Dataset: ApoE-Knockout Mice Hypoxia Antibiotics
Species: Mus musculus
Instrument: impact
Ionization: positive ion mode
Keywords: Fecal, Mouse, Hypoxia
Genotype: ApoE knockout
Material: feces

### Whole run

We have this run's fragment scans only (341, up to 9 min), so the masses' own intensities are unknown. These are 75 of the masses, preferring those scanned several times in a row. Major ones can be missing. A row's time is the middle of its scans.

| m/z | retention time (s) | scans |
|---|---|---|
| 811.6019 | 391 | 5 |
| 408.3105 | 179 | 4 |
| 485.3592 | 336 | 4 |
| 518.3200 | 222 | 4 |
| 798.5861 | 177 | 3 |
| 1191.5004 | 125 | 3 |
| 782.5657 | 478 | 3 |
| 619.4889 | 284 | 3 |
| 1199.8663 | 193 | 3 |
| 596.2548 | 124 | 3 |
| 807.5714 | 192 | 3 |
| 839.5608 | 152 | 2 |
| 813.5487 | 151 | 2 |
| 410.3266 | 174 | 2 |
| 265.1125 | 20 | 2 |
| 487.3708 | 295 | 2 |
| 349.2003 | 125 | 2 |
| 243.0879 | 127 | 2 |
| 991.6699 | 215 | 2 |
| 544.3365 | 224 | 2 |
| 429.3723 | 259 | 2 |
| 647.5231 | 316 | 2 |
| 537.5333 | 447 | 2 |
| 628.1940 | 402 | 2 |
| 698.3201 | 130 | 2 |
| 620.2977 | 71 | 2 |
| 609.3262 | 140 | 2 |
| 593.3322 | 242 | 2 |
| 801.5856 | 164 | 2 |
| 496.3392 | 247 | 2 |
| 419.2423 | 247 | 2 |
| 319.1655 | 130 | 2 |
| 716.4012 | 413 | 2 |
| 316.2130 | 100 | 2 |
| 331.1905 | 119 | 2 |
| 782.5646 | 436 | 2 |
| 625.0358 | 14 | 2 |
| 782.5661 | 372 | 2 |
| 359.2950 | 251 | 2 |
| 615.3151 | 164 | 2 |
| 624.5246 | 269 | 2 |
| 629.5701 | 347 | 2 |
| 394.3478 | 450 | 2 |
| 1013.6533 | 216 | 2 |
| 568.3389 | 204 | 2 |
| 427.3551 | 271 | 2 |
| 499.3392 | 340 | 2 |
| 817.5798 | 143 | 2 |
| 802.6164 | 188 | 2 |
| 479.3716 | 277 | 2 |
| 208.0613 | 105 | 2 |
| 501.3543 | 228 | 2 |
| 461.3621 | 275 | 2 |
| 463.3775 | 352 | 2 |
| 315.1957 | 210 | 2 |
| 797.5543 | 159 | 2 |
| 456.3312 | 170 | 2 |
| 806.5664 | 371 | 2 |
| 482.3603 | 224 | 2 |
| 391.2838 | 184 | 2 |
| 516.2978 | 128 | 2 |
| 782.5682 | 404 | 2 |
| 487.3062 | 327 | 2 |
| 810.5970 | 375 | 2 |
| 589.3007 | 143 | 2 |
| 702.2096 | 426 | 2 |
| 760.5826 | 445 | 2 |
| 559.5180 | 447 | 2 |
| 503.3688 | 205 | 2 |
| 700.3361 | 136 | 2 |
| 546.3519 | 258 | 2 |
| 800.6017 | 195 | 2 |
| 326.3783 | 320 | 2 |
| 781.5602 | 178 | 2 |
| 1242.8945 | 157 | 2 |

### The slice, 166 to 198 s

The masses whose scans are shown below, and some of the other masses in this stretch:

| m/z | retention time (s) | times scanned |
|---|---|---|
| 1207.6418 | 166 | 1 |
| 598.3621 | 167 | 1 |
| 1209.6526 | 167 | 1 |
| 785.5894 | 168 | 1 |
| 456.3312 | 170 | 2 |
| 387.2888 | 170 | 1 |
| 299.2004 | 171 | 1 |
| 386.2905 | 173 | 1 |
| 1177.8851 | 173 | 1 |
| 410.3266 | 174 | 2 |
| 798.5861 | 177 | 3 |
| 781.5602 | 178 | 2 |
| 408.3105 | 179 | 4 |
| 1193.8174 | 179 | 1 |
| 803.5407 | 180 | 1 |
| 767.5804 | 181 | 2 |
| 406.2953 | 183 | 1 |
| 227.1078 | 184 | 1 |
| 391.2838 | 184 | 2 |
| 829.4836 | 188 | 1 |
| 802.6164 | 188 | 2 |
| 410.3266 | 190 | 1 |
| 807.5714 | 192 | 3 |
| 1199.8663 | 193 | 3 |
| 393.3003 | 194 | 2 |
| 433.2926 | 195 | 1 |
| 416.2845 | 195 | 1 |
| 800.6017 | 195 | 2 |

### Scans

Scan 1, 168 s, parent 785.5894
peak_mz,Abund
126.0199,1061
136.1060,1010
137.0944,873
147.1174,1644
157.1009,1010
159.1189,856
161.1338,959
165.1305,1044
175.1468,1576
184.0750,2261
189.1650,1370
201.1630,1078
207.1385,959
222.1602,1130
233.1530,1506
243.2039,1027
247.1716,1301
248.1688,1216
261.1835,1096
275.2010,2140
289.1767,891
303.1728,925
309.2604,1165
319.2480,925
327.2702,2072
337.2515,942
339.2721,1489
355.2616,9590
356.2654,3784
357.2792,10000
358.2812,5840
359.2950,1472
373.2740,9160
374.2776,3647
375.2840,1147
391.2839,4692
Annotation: Ion formula probably C48H81O8+. Likely class: Steroids and steroid derivatives.
Fragment ions: 147.1174 = C11H15+; 157.1009 = C12H13+; 161.1338 = C12H17+; 189.1650 = C14H21+; 201.1630 = C15H21+; 207.1385 = C13H19O2+; 233.1530 = C15H21O2+; 247.1716 = C16H23O2+; 261.1835 = C17H25O2+; 275.2010 = C18H27O2+; 303.1728 = C22H23O+; 309.2604 = C23H33+; 319.2480 = C17H35O5+; 327.2702 = C23H35O+; 337.2515 = C24H33O+; 339.2721 = C24H35O+; 355.2616 = C24H35O2+; 357.2792 = C24H37O2+; 359.2950 = C24H39O2+; 373.2740 = C24H37O3+; 391.2839 = C24H39O4+
Possible structures for C48H80O8 [M+H]+ (probability): 10% C=CCCCCCCCCC(=O)OCCOC(=O)CCC(C)C1CCC2C3C(O)CC4CC(OC(=O)CCCCCCCCC=C)CCC4(C)C3CC(O)C12C; 90% other

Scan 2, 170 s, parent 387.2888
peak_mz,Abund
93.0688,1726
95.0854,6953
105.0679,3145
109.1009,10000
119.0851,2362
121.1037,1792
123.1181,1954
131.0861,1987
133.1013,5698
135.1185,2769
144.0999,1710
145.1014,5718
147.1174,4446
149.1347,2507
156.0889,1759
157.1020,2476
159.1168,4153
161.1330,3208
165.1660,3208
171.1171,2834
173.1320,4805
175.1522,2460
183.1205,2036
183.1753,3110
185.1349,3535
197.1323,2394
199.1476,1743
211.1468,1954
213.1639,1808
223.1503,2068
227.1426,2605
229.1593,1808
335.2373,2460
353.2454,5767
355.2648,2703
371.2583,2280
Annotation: The ion is C25H39O3+. Likely class: Steroids and steroid derivatives.
Fragment ions: 95.0854 = C7H11+; 109.1009 = C8H13+; 119.0851 = C9H11+; 123.1181 = C9H15+; 131.0861 = C10H11+; 133.1013 = C10H13+; 135.1185 = C10H15+; 145.1014 = C11H13+; 147.1174 = C11H15+; 157.1020 = C12H13+; 159.1168 = C12H15+; 161.1330 = C12H17+; 171.1171 = C13H15+; 173.1320 = C13H17+; 183.1753 = C12H23O+; 197.1323 = C15H17+ loss of C10H22O3; 199.1476 = C15H19+ loss of C10H20O3; 213.1639 = C16H21+ loss of C9H18O3; 227.1426 = C16H19O+ loss of C9H20O2; 229.1593 = C16H21O+ loss of C9H18O2; 335.2373 = C24H31O+; 355.2648 = C24H35O2+ loss of CH4O; 371.2583 = C24H35O3+ loss of CH4
Possible structures (probability): 20% COC(=O)CCC(C)C1CC(O)C2C3C(O)CC4CC(O)CCC4(C)C3CCC12C as [M+H-2H2O]+; 3% methyl (3alpha)-3-hydroxy-12-oxocholan-24-oate, COC(=O)CCC(C)C1CCC2C3CCC4CC(O)CCC4(C)C3CC(=O)C12C as [M+H-H2O]+; 77% other

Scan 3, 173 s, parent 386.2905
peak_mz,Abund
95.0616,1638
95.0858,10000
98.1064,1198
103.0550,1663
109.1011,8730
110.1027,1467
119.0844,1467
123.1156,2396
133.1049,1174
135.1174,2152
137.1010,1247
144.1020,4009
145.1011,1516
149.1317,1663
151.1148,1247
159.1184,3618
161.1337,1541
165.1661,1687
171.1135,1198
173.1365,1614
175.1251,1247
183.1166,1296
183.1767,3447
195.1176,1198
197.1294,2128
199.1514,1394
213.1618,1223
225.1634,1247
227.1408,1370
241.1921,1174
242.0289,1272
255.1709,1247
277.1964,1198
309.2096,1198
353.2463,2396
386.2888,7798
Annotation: Ion formula probably C21H40NO5+.

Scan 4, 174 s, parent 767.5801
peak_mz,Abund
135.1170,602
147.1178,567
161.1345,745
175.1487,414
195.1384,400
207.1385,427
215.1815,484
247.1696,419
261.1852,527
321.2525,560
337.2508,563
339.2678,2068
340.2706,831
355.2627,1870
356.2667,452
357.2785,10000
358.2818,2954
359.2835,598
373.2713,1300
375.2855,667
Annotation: Ion C48H79O7+, likely [M+H]+ of C48H78O7; structure open. Likely class: Steroids and steroid derivatives.
Fragment ions: 135.1170 = C10H15+; 147.1178 = C11H15+; 175.1487 = C13H19+; 195.1384 = C12H19O2+; 207.1385 = C13H19O2+; 215.1815 = C16H23+; 247.1696 = C16H23O2+; 261.1852 = C17H25O2+; 337.2508 = C24H33O+; 339.2678 = C24H35O+; 355.2627 = C24H35O2+; 357.2785 = C24H37O2+
Possible structures for C48H78O7 [M+H]+ (probability): 12% CC(CCC(=O)OC1CCC2(C)C(C1)CC(O)C1C2CCC2(C)C(C(C)CCC(=O)O)CCC12)C1CCC2C3C(O)CC4CC(O)CCC4(C)C3CCC12C; 8% CC(CCC(=O)OC1CCC2(C)C(CCC3C2CC(O)C2(C)C(C(C)CCC(=O)O)CCC32)C1)C1CCC2C3CCC4CC(O)CCC4(C)C3CC(O)C12C; 3% CC(CCC(=O)O)C1CCC2C3C(O)CC4CC(OC(=O)CCC(C)C5CCC6C7CCC8CC(O)CCC8(C)C7CC(O)C56C)CCC4(C)C3CCC12C; 3% CC(CCC(=O)OC1CCC2(C)C(C1)CC(O)C1C2CCC2(C)C(C(C)CCC(=O)O)CCC12)C1CCC2C3CC(O)C4CC(O)CCC4(C)C3CCC12C; 3% CC(CCC(=O)OC1CC2CC(O)CCC2(C)C2CCC3(C)C(C(C)CCC(=O)O)CCC3C12)C1CCC2C3C(O)CC4CC(O)CCC4(C)C3CCC12C; 71% other

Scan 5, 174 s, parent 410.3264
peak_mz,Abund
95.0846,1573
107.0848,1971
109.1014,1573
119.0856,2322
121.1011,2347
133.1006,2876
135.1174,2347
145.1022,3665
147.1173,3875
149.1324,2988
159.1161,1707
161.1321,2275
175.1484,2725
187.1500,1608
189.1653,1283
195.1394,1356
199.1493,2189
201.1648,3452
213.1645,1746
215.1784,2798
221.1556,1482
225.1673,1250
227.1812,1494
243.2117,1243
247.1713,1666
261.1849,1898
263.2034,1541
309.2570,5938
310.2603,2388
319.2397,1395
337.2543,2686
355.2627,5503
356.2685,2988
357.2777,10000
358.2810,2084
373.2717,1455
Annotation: Likely Deoxycholic acid, CC(CCC(=O)O)C1CCC2C3CCC4CC(O)CCC4(C)C3CC(O)C12C or a close isomer (C24H40O4, [M+NH4]+).
Fragment ions: 95.0846 = C7H11+; 107.0848 = C8H11+; 109.1014 = C8H13+; 119.0856 = C9H11+; 121.1011 = C9H13+; 133.1006 = C10H13+; 135.1174 = C10H15+; 145.1022 = C11H13+; 147.1173 = C11H15+; 149.1324 = C11H17+; 159.1161 = C12H15+; 161.1321 = C12H17+; 175.1484 = C13H19+; 187.1500 = C14H19+; 189.1653 = C14H21+; 195.1394 = C12H19O2+; 199.1493 = C15H19+; 201.1648 = C15H21+; 213.1645 = C16H21+; 215.1784 = C16H23+; 221.1556 = C14H21O2+ loss of C10H23NO2; 263.2034 = C17H27O2+ loss of C7H17NO2; 309.2570 = C23H33+; 357.2777 = C24H37O2+ loss of 2 H2O + NH3
Possible structures for C24H40O4 [M+NH4]+ (probability): 14% Deoxycholic acid, CC(CCC(=O)O)C1CCC2C3CCC4CC(O)CCC4(C)C3CC(O)C12C; 11% Hyodeoxycholic acid, CC(CCC(=O)O)C1CCC2C3CC(O)C4CC(O)CCC4(C)C3CCC12C; 7% ChenoDeoxyCholic acid, CC(CCC(=O)O)C1CCC2C3C(O)CC4CC(O)CCC4(C)C3CCC12C; 6% CC1CCC2(C)C(C1)CC(O)C1C3CCC(C(C)CCC(=O)O)C3C(O)CC12; 4% CC(CCC(=O)O)C1CCC2C3CCC4CC(O)CCC4(C)C3C(O)CC12C; 58% other

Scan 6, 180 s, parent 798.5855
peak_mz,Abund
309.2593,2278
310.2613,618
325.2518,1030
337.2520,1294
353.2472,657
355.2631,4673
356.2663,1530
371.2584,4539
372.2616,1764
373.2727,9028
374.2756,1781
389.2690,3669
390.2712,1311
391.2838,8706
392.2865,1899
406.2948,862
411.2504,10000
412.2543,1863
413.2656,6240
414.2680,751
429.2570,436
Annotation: The ion is C48H80NO8+. Another ion of the same compound would help confirm this.
Fragment ions: 309.2593 = C23H33+; 325.2518 = C23H33O+; 337.2520 = C24H33O+; 353.2472 = C24H33O2+; 355.2631 = C24H35O2+; 371.2584 = C24H35O3+; 373.2727 = C24H37O3+; 389.2690 = C24H37O4+; 391.2838 = C24H39O4+; 406.2948 = C24H40NO4+; 429.2570 = C33H33+

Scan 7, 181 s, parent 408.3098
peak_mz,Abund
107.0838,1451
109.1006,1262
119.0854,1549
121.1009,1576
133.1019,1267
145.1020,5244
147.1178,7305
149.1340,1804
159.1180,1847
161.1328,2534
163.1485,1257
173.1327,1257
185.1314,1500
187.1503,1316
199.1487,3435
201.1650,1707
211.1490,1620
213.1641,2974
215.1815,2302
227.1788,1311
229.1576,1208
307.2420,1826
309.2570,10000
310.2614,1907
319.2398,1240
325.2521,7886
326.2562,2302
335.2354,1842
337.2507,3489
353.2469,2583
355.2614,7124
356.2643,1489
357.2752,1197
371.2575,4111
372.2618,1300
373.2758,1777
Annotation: Likely 12-Ketolithocholic acid, CC(CCC(=O)O)C1CCC2C3CCC4CC(O)CCC4(C)C3CC(=O)C12C or a close isomer (C24H38O4, [M+NH4]+).
Fragment ions: 109.1006 = C8H13+; 119.0854 = C9H11+; 121.1009 = C9H13+; 133.1019 = C10H13+; 145.1020 = C11H13+; 147.1178 = C11H15+; 149.1340 = C11H17+; 159.1180 = C12H15+; 161.1328 = C12H17+; 163.1485 = C12H19+; 173.1327 = C13H17+; 187.1503 = C14H19+; 199.1487 = C15H19+; 201.1650 = C15H21+; 211.1490 = C16H19+; 213.1641 = C16H21+; 215.1815 = C16H23+ loss of C8H19NO4; 307.2420 = C23H31+; 309.2570 = C23H33+; 325.2521 = C23H33O+; 355.2614 = C24H35O2+ loss of 2 H2O + NH3; 373.2758 = C24H37O3+ loss of H2O + NH3
Possible structures for C24H38O4 [M+NH4]+ (probability): 40% 12-Ketolithocholic acid, CC(CCC(=O)O)C1CCC2C3CCC4CC(O)CCC4(C)C3CC(=O)C12C; 8% 7alpha-hydroxy-3-oxo-5beta-cholan-24-oate, CC(CCC(=O)O)C1CCC2C3C(O)CC4CC(=O)CCC4(C)C3CCC12C; 5% 7beta-Hydroxy-12-oxo-5beta-cholan-24-oic Acid, CC(CCC(=O)O)C1CCC2C3C(O)CC4CCCCC4(C)C3CC(=O)C12C; 3% CC(CCC(=O)O)C1CCC2C3CC(=O)C4CC(O)CCC4(C)C3CCC12C; 44% other

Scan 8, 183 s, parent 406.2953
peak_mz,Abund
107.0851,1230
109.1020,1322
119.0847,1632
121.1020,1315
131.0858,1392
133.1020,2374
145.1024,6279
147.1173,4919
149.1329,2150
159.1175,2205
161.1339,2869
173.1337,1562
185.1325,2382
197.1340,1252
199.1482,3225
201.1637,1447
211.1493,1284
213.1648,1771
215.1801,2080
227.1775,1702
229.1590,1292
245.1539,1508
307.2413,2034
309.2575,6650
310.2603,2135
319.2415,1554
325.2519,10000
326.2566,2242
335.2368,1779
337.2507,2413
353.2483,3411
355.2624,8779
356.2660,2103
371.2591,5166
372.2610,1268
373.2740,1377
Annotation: Ion C24H40NO4+, likely [M+NH4]+ of C24H36O4; structure open.
Fragment ions: 107.0851 = C8H11+; 109.1020 = C8H13+; 119.0847 = C9H11+; 121.1020 = C9H13+; 131.0858 = C10H11+; 133.1020 = C10H13+; 145.1024 = C11H13+; 147.1173 = C11H15+; 149.1329 = C11H17+; 159.1175 = C12H15+; 161.1339 = C12H17+; 173.1337 = C13H17+; 185.1325 = C14H17+; 197.1340 = C15H17+; 199.1482 = C15H19+; 201.1637 = C15H21+; 211.1493 = C16H19+; 213.1648 = C16H21+ loss of C8H19NO4; 215.1801 = C16H23+ loss of C8H17NO4; 229.1590 = C16H21O+ loss of C8H19NO3; 245.1539 = C16H21O2+ loss of C8H19NO2; 307.2413 = C23H31+; 309.2575 = C23H33+; 325.2519 = C23H33O+; 335.2368 = C24H31O+; 353.2483 = C24H33O2+ loss of 2 H2O + NH3; 371.2591 = C24H35O3+ loss of H2O + NH3
Possible structures (probability): 49% 3,12-Diketocholanic acid, CC(CCC(=O)O)C1CCC2C3CCC4CC(=O)CCC4(C)C3CC(=O)C12C as [M+NH4]+; 4% CC(CCC(N)=O)C1CCC2C3C(O)CC4CC(O)CCC4(C)C3CC(=O)C12C as [M+H]+; 3% 7,12-Dioxo-5beta-cholan-24-oic acid, CC(CCC(=O)O)C1CCC2C3C(=O)CC4CCCCC4(C)C3CC(=O)C12C as [M+NH4]+; 44% other

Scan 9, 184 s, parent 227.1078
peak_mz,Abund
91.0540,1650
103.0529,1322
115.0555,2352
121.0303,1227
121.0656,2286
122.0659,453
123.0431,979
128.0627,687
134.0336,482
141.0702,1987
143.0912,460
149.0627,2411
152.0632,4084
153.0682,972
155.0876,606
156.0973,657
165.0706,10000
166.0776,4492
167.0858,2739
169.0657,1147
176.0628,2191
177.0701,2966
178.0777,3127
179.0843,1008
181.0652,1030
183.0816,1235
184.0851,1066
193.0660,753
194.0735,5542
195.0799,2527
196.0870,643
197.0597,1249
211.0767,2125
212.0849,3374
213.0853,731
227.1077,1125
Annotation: [M+H]+ of C15H14O2; best candidate, uncertain: Pinosylvin methyl ether, COc1cc(O)cc(C=Cc2ccccc2)c1. Likely class: Stilbenes.
Fragment ions: 91.0540 = C7H7+ loss of C8H8O2; 115.0555 = C9H7+ loss of C6H8O2; 121.0656 = C8H9O+ loss of C7H6O; 123.0431 = C7H7O2+ loss of C8H8; 141.0702 = C11H9+ loss of C4H6O2; 165.0706 = C13H9+ loss of C2H6O2; 167.0858 = C13H11+ loss of C2H4O2; 169.0657 = C12H9O+ loss of C3H6O; 177.0701 = C14H9+; 181.0652 = C13H9O+ loss of C2H6O; 183.0816 = C13H11O+ loss of C2H4O; 193.0660 = C14H9O+; 195.0799 = C14H11O+ loss of CH4O; 197.0597 = C13H9O2+ loss of C2H6; 211.0767 = C14H11O2+ loss of CH4; 227.1077 = precursor
Possible structures for C15H14O2 [M+H]+ (probability): 62% Pinosylvin methyl ether, COc1cc(O)cc(C=Cc2ccccc2)c1; 6% 5-methoxy-2-[(E)-2-phenylethenyl]phenol, COc1ccc(C=Cc2ccccc2)c(O)c1; 32% other

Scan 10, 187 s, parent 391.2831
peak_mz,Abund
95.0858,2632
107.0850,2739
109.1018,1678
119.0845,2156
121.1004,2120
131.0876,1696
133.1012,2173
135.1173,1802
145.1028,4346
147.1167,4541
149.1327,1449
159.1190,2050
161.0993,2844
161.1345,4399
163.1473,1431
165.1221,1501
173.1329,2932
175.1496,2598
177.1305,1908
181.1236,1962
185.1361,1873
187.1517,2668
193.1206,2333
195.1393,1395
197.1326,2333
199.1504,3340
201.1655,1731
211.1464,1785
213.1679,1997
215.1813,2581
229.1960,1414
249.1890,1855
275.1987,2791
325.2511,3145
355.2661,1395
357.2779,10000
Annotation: The ion is C24H39O4+. Likely class: Steroids and steroid derivatives.
Fragment ions: 95.0858 = C7H11+; 107.0850 = C8H11+; 109.1018 = C8H13+; 121.1004 = C9H13+; 133.1012 = C10H13+; 135.1173 = C10H15+; 145.1028 = C11H13+; 147.1167 = C11H15+; 149.1327 = C11H17+; 163.1473 = C12H19+; 173.1329 = C13H17+; 175.1496 = C13H19+; 181.1236 = C11H17O2+; 195.1393 = C12H19O2+ loss of C12H20O2; 197.1326 = C15H17+; 199.1504 = C15H19+ loss of C9H20O4; 201.1655 = C15H21+ loss of C9H18O4; 215.1813 = C16H23+ loss of C8H16O4; 229.1960 = C17H25+ loss of C7H14O4; 325.2511 = C23H33O+; 355.2661 = C24H35O2+ loss of 2 H2O

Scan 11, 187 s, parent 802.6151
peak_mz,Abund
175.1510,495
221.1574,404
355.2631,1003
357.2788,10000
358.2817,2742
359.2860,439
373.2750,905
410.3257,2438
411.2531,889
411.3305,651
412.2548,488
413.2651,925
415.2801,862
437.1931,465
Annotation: Likely Deoxycholic acid, CC(CCC(=O)O)C1CCC2C3CCC4CC(O)CCC4(C)C3CC(O)C12C or a close isomer (C24H40O4, [2M+NH4]+). Another ion of the same compound would help confirm this.
Fragment ions: 355.2631 = C24H35O2+; 357.2788 = C24H37O2+; 373.2750 = C24H37O3+; 410.3257 = C24H44NO4+; 411.2531 = C26H35O4+

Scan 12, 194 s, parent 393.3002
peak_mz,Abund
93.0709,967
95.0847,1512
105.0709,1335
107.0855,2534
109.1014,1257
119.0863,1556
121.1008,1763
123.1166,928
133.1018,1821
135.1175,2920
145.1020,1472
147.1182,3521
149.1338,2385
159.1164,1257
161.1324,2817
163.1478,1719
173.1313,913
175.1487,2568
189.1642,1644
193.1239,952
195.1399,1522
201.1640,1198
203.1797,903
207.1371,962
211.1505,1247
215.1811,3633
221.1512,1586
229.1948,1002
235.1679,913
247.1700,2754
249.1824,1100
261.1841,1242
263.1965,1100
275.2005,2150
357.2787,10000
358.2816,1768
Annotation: [M+H]+ of C24H40O4; a weak lead is Deoxycholic acid, CC(CCC(=O)O)C1CCC2C3CCC4CC(O)CCC4(C)C3CC(O)C12C or something close to it. Likely class: Steroids and steroid derivatives.
Fragment ions: 93.0709 = C7H9+; 95.0847 = C7H11+; 105.0709 = C8H9+; 107.0855 = C8H11+; 109.1014 = C8H13+; 119.0863 = C9H11+; 121.1008 = C9H13+; 123.1166 = C9H15+; 133.1018 = C10H13+; 135.1175 = C10H15+; 145.1020 = C11H13+; 147.1182 = C11H15+; 149.1338 = C11H17+; 159.1164 = C12H15+; 161.1324 = C12H17+; 163.1478 = C12H19+; 175.1487 = C13H19+; 189.1642 = C14H21+; 193.1239 = C12H17O2+; 195.1399 = C12H19O2+ loss of C12H22O2; 201.1640 = C15H21+ loss of C9H20O4; 203.1797 = C15H23+ loss of C9H18O4; 207.1371 = C13H19O2+ loss of C11H22O2; 211.1505 = C16H19+; 215.1811 = C16H23+ loss of C8H18O4; 229.1948 = C17H25+ loss of C7H16O4; 247.1700 = C16H23O2+ loss of C8H18O2; 261.1841 = C17H25O2+ loss of C7H16O2; 275.2005 = C18H27O2+ loss of C6H14O2; 357.2787 = C24H37O2+ loss of 2 H2O
Possible structures for C24H40O4 [M+H]+ (probability): 37% Deoxycholic acid, CC(CCC(=O)O)C1CCC2C3CCC4CC(O)CCC4(C)C3CC(O)C12C; 11% Hyodeoxycholic acid, CC(CCC(=O)O)C1CCC2C3CC(O)C4CC(O)CCC4(C)C3CCC12C; 11% ChenoDeoxyCholic acid, CC(CCC(=O)O)C1CCC2C3C(O)CC4CC(O)CCC4(C)C3CCC12C; 4% CC(CCC(=O)O)C1CCC2C3CCC4CC(O)CCC4(C)C3C(O)CC12C; 37% other

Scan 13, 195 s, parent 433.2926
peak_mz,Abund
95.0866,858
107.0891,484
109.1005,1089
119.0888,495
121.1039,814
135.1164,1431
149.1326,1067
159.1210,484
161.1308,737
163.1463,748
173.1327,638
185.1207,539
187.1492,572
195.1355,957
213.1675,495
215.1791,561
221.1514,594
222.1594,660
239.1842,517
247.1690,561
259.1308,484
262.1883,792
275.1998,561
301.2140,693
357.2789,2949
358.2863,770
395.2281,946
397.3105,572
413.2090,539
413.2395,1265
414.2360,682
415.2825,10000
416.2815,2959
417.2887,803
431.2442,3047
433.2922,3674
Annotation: Ion formula probably C24H42NaO5+.
Fragment ions: 95.0866 = C7H11+; 109.1005 = C8H13+; 135.1164 = C10H15+; 149.1326 = C11H17+; 173.1327 = C13H17+; 187.1492 = C14H19+; 195.1355 = C10H20NaO2+; 221.1514 = C12H22NaO2+; 259.1308 = C14H20NaO3+ loss of C10H22O2; 301.2140 = C18H30NaO2+ loss of C6H12O3; 415.2825 = C24H40NaO4+ loss of H2O; 433.2922 = precursor

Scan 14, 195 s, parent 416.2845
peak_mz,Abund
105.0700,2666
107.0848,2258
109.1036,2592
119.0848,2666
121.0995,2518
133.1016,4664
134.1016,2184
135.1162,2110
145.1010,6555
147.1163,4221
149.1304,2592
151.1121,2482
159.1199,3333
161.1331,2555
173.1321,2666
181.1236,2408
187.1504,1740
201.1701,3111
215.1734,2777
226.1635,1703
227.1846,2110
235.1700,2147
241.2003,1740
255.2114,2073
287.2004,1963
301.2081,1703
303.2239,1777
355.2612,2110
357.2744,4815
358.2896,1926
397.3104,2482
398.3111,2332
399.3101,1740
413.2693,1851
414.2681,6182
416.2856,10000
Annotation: Ion formula probably C24H40NaO4+. What was isolated is the M+1 isotope of that ion.

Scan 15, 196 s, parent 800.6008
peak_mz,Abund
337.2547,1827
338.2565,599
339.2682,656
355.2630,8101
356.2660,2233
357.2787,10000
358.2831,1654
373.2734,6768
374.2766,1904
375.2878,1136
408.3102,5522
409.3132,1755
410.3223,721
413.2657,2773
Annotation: Ion formula probably C48H82NO8+.
Fragment ions: 337.2547 = C24H33O+; 339.2682 = C24H35O+; 355.2630 = C24H35O2+; 357.2787 = C24H37O2+; 373.2734 = C24H37O3+; 375.2878 = C24H39O3+; 408.3102 = C24H42NO4+

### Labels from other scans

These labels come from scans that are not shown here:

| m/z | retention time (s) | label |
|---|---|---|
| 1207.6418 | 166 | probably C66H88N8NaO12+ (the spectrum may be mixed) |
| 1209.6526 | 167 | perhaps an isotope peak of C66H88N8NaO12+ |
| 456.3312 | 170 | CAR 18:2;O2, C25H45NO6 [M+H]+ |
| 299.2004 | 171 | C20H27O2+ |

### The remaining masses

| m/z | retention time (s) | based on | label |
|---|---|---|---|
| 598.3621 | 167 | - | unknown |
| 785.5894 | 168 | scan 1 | tentatively C48H81O8+ |
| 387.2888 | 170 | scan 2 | C25H39O3+ |
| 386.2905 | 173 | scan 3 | tentatively C21H40NO5+ |
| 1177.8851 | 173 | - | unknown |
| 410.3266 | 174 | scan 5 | likely Deoxycholic acid or an isomer, C24H40O4 [M+NH4]+ |
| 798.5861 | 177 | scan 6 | probably C48H80NO8+ |
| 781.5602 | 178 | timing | probably [2M+H]+ of the molecule that gives 408.3105 (likely 12-Ketolithocholic acid or an isomer) |
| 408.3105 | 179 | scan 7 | likely 12-Ketolithocholic acid or an isomer, C24H38O4 [M+NH4]+ |
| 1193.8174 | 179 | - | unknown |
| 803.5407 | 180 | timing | probably [2M+Na]+ of the molecule that gives 408.3105 (likely 12-Ketolithocholic acid or an isomer) |
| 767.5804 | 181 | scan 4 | probably C48H78O7 [M+H]+ |
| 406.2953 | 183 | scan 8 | probably C24H36O4 [M+NH4]+ |
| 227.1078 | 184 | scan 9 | tentatively Pinosylvin methyl ether, C15H14O2 [M+H]+ |
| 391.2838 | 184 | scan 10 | C24H39O4+ |
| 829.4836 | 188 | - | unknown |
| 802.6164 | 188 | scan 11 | likely Deoxycholic acid or an isomer, C24H40O4 [2M+NH4]+ |
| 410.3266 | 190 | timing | probably [M+NH4]+ of the molecule that gives 802.6164 (likely Deoxycholic acid or an isomer) |
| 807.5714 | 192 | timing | probably [2M+Na]+ of the molecule that gives 802.6164 (likely Deoxycholic acid or an isomer) |
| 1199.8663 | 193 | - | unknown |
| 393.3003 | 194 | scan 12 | tentatively Deoxycholic acid or an isomer, C24H40O4 [M+H]+ |
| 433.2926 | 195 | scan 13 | tentatively C24H42NaO5+ |
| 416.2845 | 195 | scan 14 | perhaps an isotope peak of C24H40NaO4+ |
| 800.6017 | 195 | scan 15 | tentatively C48H82NO8+ |

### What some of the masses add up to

- At 179 s, 3 masses probably come from one molecule, likely 12-Ketolithocholic acid or an isomer (C24H38O4): 408.3105 [M+NH4]+, 781.5602 [2M+H]+ and 803.5407 [2M+Na]+.
- At 188 s, 3 masses probably come from one molecule, likely Deoxycholic acid or an isomer (C24H40O4): 802.6164 [2M+NH4]+, 410.3266 [M+NH4]+ and 807.5714 [2M+Na]+.